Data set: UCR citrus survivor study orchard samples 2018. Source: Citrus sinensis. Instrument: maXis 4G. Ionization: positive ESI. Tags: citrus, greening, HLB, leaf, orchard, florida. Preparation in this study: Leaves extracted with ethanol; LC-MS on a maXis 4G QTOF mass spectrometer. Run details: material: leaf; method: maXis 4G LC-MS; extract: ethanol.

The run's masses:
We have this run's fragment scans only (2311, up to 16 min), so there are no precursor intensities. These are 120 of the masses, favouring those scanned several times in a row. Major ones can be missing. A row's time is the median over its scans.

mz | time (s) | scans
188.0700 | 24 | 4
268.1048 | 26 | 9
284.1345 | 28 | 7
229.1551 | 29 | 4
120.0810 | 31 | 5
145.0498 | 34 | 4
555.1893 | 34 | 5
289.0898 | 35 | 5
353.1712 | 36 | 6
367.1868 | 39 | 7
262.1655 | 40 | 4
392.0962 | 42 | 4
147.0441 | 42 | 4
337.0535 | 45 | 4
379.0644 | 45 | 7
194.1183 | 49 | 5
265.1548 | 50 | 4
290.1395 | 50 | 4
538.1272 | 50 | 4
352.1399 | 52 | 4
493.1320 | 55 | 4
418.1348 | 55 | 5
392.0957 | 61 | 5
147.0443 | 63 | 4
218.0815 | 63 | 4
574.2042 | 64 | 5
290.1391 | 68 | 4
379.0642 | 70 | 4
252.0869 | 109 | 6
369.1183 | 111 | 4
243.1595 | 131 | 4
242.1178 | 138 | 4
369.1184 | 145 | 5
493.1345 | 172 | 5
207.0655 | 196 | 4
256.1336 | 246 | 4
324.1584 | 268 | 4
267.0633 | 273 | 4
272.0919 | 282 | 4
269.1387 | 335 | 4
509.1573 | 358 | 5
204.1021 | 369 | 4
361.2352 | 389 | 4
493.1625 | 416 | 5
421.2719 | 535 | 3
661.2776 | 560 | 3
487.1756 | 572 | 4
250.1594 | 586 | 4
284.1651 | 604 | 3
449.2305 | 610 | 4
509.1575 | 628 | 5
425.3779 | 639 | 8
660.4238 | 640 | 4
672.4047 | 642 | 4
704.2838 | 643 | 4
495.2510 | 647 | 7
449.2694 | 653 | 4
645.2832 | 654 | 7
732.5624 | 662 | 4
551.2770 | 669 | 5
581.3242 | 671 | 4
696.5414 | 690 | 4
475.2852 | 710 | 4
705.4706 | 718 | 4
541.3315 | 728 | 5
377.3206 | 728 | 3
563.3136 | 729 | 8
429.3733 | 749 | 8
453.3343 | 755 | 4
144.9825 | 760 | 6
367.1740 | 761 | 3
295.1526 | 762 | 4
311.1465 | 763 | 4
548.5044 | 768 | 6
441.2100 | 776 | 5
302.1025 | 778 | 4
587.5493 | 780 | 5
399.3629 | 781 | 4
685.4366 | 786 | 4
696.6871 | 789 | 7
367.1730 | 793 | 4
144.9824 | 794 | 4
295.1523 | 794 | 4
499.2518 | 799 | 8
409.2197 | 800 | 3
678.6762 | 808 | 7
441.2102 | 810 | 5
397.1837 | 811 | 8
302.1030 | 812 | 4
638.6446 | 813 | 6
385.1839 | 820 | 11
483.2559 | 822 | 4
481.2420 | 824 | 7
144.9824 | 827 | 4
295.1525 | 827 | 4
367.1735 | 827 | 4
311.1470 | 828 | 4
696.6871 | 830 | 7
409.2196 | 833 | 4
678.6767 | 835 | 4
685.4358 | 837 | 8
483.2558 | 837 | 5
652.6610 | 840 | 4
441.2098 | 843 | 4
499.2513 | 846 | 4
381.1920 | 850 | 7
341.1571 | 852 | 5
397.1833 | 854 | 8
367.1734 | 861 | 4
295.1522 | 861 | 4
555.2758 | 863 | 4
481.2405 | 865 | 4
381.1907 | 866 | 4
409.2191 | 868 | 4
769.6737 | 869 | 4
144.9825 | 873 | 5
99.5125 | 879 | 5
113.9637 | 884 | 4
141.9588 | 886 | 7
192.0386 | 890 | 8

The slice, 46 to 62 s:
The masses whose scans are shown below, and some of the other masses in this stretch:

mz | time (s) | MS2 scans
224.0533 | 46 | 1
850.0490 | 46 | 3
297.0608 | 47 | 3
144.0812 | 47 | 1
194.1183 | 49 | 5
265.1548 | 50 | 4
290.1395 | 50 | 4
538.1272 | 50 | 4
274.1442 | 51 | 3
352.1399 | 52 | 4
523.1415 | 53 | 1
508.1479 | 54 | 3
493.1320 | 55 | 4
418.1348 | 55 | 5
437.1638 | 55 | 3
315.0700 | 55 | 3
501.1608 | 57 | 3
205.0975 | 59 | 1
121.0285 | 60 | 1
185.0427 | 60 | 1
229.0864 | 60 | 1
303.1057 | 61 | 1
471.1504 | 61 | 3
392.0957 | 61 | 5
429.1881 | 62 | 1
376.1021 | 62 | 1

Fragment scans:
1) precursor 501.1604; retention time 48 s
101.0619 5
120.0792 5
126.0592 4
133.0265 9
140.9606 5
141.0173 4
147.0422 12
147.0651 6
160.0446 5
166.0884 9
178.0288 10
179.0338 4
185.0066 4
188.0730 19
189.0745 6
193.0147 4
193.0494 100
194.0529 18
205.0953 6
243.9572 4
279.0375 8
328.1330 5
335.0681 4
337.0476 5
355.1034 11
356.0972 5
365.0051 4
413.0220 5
[M+H]+ of C22H28O13; a weak lead is COc1cc2ccc(=O)oc2cc1OC1OC(COC2OC(C)C(O)C(O)C2O)C(O)C(O)C1O or something close to it.
Ranked candidates for C22H28O13 [M+H]+: Cc1cc(=O)c2c(O)cc(OC3OC(C)C(OC4OC(CO)C(O)C(O)C4O)C(O)C3O)cc2o1, p=0.04 | COc1cc2ccc(=O)oc2cc1OC1OC(COC2OC(C)C(O)C(O)C2O)C(O)C(O)C1O, p=0.04 | COc1cc(OC2OC(COC3OC(C)C(O)C(O)C3O)C(O)C(O)C2O)c2oc(=O)ccc2c1, p=0.03 | not listed, p=0.89
Annotated peaks: m/z 355.1034 C16H19O9+ (C6H10O4 lost) | m/z 193.0494 C10H9O4+ | m/z 147.0651 C6H11O4+

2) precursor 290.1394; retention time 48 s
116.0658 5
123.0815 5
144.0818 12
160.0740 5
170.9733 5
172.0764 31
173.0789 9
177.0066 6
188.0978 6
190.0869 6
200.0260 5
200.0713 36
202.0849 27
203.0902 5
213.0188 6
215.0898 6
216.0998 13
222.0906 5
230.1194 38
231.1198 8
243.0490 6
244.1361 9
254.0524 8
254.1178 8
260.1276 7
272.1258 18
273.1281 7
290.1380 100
Ion formula C16H20NO4+; adduct and structure open. A better scan would help confirm this.

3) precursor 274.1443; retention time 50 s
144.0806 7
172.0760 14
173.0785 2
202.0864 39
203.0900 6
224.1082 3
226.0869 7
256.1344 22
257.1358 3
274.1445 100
Ion C16H20NO3+, likely [M+H]+ of C16H19NO3; structure open. Likely class: Quinolines and derivatives.
Ranked candidates: COc1c(CC2OC2(C)C)c(=O)n(C)c2ccccc12 as [M+H]+, p=0.14 | Edulinine, COc1c(CC(O)C(C)(C)O)c(=O)n(C)c2ccccc12 as [M+H-H2O]+, p=0.11 | Orijanone, COc1c(CC(=O)C(C)C)c(=O)n(C)c2ccccc12 as [M+H]+, p=0.11 | COc1c2c(nc3c(C)cccc13)OC(C(C)(C)O)C2 as [M+H]+ (in silico), p=0.06 | not listed, p=0.58
Annotated peaks: m/z 274.1445 C16H20NO3+ (precursor) | m/z 256.1344 C16H18NO2+ (H2O lost) | m/z 226.0869 C14H12NO2+ | m/z 224.1082 C15H14NO+ | m/z 202.0864 C12H12NO2+ (C4H8O lost) | m/z 172.0760 C11H10NO+ (C5H10O2 lost) | m/z 144.0806 C10H10N+ (C6H10O3 lost)

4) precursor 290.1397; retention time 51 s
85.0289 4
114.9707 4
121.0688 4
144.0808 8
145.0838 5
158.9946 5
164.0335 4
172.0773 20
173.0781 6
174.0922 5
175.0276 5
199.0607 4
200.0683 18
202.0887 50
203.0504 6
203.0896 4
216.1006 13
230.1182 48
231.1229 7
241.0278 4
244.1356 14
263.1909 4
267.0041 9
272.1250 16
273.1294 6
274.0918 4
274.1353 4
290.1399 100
Ion formula C16H20NO4+; adduct and structure open. A better scan would help confirm this.

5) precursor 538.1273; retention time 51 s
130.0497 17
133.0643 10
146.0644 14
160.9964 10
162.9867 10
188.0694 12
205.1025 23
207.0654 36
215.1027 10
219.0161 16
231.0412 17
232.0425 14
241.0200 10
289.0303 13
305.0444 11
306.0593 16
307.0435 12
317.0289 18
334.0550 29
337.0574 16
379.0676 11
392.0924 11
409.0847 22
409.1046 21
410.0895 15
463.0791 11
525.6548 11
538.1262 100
Losses from the precursor: C5H7NO3 to 409.0847. Small ions: 130.0497 C5H8NO3+. Formula: undetermined. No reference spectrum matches.

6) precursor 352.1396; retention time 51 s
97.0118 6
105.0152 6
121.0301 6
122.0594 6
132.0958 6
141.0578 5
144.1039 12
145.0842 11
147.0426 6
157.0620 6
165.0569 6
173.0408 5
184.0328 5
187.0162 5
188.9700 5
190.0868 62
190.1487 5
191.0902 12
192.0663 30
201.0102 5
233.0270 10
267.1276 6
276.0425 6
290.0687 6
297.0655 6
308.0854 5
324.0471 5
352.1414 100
Tentative composition C17H22NO7+.
Annotated peaks: m/z 352.1414 C17H22NO7+ (precursor) | m/z 192.0663 C10H10NO3+ (C7H12O4 lost) | m/z 190.0868 C11H12NO2+ (C6H10O5 lost) | m/z 122.0594 C7H8NO+

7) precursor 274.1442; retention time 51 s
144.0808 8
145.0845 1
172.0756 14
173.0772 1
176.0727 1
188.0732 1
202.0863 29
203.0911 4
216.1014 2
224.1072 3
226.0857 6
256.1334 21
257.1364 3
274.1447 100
Ion C16H20NO3+, likely [M+H]+ of C16H19NO3; structure open. Likely class: Quinolines and derivatives.
Ranked candidates: COc1c(CC2OC2(C)C)c(=O)n(C)c2ccccc12 as [M+H]+, p=0.14 | Edulinine, COc1c(CC(O)C(C)(C)O)c(=O)n(C)c2ccccc12 as [M+H-H2O]+, p=0.11 | Orijanone, COc1c(CC(=O)C(C)C)c(=O)n(C)c2ccccc12 as [M+H]+, p=0.11 | COc1c2c(nc3c(C)cccc13)OC(C(C)(C)O)C2 as [M+H]+ (in silico), p=0.06 | not listed, p=0.58
Annotated peaks: m/z 274.1447 C16H20NO3+ (precursor) | m/z 256.1334 C16H18NO2+ (H2O lost) | m/z 226.0857 C14H12NO2+ | m/z 224.1072 C15H14NO+ | m/z 216.1014 C13H14NO2+ (C3H6O lost) | m/z 202.0863 C12H12NO2+ (C4H8O lost) | m/z 172.0756 C11H10NO+ (C5H10O2 lost) | m/z 144.0808 C10H10N+ (C6H10O3 lost)

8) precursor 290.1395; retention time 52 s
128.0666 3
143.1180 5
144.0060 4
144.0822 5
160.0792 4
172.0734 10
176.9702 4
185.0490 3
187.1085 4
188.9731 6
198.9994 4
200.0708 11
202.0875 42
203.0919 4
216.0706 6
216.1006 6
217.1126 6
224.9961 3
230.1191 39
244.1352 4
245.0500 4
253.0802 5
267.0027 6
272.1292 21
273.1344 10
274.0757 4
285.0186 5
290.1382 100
Ion formula C16H20NO4+; adduct and structure open.

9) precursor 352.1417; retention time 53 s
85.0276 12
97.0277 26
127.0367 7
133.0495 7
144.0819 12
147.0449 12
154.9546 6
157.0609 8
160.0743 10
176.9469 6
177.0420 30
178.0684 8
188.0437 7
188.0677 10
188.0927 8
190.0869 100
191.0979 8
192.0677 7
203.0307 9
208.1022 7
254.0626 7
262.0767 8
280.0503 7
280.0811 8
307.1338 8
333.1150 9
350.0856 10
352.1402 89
Small ions: 157.0609 C6H9N2O3+, 133.0495 C5H9O4+. Formula: undetermined. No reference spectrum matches.

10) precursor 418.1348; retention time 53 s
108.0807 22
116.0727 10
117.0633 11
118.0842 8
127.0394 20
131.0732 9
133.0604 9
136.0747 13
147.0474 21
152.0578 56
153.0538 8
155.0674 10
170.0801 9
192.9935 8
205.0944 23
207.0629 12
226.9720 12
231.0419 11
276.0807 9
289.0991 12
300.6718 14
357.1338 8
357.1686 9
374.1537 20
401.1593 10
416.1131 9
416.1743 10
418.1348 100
Tentative composition C17H24NO11+. A better scan would help confirm this.

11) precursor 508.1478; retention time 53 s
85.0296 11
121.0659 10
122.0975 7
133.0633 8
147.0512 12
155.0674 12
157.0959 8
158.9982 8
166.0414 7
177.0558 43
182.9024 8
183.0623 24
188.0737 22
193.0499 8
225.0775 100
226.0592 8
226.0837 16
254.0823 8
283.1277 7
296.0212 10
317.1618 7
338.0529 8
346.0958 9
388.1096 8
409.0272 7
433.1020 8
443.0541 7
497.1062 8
Tentative composition C20H30NO12S+. A better scan would help confirm this.

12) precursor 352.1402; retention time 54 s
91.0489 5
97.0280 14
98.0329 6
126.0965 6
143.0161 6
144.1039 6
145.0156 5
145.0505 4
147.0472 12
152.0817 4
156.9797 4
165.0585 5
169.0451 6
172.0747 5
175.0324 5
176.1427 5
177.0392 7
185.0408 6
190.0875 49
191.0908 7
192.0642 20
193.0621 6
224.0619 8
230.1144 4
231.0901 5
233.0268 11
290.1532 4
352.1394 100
Tentative composition C17H22NO7+. A better scan would help confirm this.

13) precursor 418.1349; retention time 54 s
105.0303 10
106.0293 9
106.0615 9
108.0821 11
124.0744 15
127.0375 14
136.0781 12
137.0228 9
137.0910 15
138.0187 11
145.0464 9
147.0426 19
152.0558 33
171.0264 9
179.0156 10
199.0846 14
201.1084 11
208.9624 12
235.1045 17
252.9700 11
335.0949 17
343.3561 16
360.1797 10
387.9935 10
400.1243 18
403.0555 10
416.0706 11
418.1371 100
Tentative composition C17H24NO11+. A better scan would help confirm this.

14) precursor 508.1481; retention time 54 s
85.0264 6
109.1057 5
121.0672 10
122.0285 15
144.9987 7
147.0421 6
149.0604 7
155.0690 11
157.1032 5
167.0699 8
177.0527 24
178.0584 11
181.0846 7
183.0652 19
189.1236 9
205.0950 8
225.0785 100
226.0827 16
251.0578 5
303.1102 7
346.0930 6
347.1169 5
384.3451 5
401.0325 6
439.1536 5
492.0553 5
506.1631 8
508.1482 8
Ion C20H30NO12S+, likely [M+H]+ of C20H29NO12S; structure open. A better scan would help confirm this.
Ranked candidates for C20H29NO12S [M+H]+: COc1cc(C(CC(=O)O)SCC(N)C(=O)OC2OC(CO)C(O)C(O)C2O)cc(OC)c1O (in silico), p=0.10 | COc1cc(C(CC(=O)OC2OC(CO)C(O)C(O)C2O)SCC(N)C(=O)O)cc(OC)c1O (in silico), p=0.03 | not listed, p=0.87
Annotated peaks: m/z 508.1482 C20H30NO12S+ (precursor) | m/z 347.1169 C15H23O7S+ (C5H7NO5 lost) | m/z 346.0930 C17H16NO7+ | m/z 303.1102 C10H23O8S+ | m/z 183.0652 C9H11O4+ | m/z 167.0699 C9H11O3+ | m/z 149.0604 C9H9O2+

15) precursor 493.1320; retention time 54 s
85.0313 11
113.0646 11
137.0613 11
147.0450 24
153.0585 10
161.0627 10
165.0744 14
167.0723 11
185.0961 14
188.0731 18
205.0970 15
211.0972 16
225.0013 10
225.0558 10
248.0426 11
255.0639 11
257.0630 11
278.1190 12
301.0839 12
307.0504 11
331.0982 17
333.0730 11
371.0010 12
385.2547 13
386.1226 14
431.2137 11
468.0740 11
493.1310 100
Ion formula C21H26NaO12+; adduct and structure open. Another ion of the same compound would help confirm this.

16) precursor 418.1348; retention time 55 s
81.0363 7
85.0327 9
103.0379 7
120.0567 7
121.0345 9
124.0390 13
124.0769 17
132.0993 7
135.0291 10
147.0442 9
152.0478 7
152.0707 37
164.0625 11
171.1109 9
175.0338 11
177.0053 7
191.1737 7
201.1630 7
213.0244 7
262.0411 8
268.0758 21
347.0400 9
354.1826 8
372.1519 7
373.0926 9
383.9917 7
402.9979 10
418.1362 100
Tentative composition C17H24NO11+. A better scan would help confirm this.

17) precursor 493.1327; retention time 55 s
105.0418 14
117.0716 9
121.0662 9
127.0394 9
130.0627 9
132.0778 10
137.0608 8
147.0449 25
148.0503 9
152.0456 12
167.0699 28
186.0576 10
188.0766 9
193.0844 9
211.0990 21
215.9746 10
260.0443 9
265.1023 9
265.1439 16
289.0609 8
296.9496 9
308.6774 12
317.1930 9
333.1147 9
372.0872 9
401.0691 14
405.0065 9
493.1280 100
Small ions: 152.0456 C6H6N3O2+, 127.0394 C6H7O3+. Formula: undetermined. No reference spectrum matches.

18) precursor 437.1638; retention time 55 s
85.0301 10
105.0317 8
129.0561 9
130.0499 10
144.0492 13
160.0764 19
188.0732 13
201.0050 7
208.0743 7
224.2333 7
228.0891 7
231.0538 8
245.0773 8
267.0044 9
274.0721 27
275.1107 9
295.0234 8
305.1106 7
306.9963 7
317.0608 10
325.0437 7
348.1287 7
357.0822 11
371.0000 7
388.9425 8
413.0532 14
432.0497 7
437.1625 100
Losses from the precursor: C6H10O5 to 275.1107. Small ions: 130.0499 C5H8NO3+. Formula: undetermined. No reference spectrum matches.

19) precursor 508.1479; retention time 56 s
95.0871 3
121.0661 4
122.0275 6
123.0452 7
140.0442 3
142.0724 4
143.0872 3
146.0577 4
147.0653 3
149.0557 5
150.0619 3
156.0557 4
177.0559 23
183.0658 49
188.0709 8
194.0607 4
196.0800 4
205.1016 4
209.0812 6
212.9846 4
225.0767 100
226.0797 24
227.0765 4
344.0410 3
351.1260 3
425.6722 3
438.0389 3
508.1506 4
Ion formula C20H30NO12S+; adduct and structure open.
Annotated peaks: m/z 508.1506 C20H30NO12S+ (precursor) | m/z 225.0767 C11H13O5+ | m/z 209.0812 C11H13O4+ | m/z 188.0709 C11H10NO2+ | m/z 183.0658 C9H11O4+ | m/z 123.0452 C7H7O2+ | m/z 122.0275 C3H8NO2S+

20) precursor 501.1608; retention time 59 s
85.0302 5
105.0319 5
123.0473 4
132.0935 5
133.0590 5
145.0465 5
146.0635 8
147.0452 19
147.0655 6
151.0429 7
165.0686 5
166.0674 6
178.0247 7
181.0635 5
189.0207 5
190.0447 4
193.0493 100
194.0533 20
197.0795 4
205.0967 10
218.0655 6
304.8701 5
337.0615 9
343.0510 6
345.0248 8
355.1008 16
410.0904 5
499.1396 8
Ion C22H29O13+, likely [M+H]+ of C22H28O13; structure open.
Annotated peaks: m/z 343.0510 C10H15O13+ (C12H14 lost) | m/z 193.0493 C10H9O4+ | m/z 147.0655 C6H11O4+

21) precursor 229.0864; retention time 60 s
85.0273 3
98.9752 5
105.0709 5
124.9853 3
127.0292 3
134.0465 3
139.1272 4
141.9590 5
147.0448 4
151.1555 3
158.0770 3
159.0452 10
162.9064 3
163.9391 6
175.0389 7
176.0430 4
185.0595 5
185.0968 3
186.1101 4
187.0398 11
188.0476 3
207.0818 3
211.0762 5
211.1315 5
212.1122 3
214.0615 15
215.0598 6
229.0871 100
Tentative composition C14H13O3+.

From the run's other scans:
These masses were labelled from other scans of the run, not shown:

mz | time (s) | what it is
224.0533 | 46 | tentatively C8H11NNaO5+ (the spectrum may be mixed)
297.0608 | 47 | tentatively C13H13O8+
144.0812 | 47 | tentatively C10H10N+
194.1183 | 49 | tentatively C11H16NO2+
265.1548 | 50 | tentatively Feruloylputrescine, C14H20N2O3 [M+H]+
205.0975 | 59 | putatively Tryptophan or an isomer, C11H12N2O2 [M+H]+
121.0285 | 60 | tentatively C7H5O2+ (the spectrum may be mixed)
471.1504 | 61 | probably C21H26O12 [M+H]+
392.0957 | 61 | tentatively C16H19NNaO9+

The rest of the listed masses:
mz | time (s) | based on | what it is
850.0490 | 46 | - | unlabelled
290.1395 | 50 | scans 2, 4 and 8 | probably C16H20NO4+
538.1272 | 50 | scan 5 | unlabelled
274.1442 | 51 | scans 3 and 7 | probably C16H19NO3 [M+H]+
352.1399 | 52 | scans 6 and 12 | tentatively C17H22NO7+
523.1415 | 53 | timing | probably [M+Na]+ of the molecule that gives 501.1608 (C22H28O13)
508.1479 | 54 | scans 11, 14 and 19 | probably C20H29NO12S [M+H]+
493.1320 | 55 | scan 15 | probably C21H26NaO12+
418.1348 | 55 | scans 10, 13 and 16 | tentatively C17H24NO11+
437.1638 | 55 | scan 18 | unlabelled
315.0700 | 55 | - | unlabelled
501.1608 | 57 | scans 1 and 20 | tentatively COc1cc2ccc(=O)oc2cc1OC1OC(COC2OC(C)C(O)C(O)C2O)C(O)C(O)C1O or an isomer, C22H28O13 [M+H]+
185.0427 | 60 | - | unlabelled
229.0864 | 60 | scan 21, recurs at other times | tentatively C14H13O3+ (perhaps background, or a peak's tail)
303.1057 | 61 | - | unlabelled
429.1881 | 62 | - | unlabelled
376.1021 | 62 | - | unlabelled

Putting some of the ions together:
- At 57 s, 2 masses probably come from one molecule, tentatively COc1cc2ccc(=O)oc2cc1OC1OC(COC2OC(C)C(O)C(O)C2O)C(O)C(O)C1O or an isomer (C22H28O13): 501.1608 [M+H]+ and 523.1415 [M+Na]+.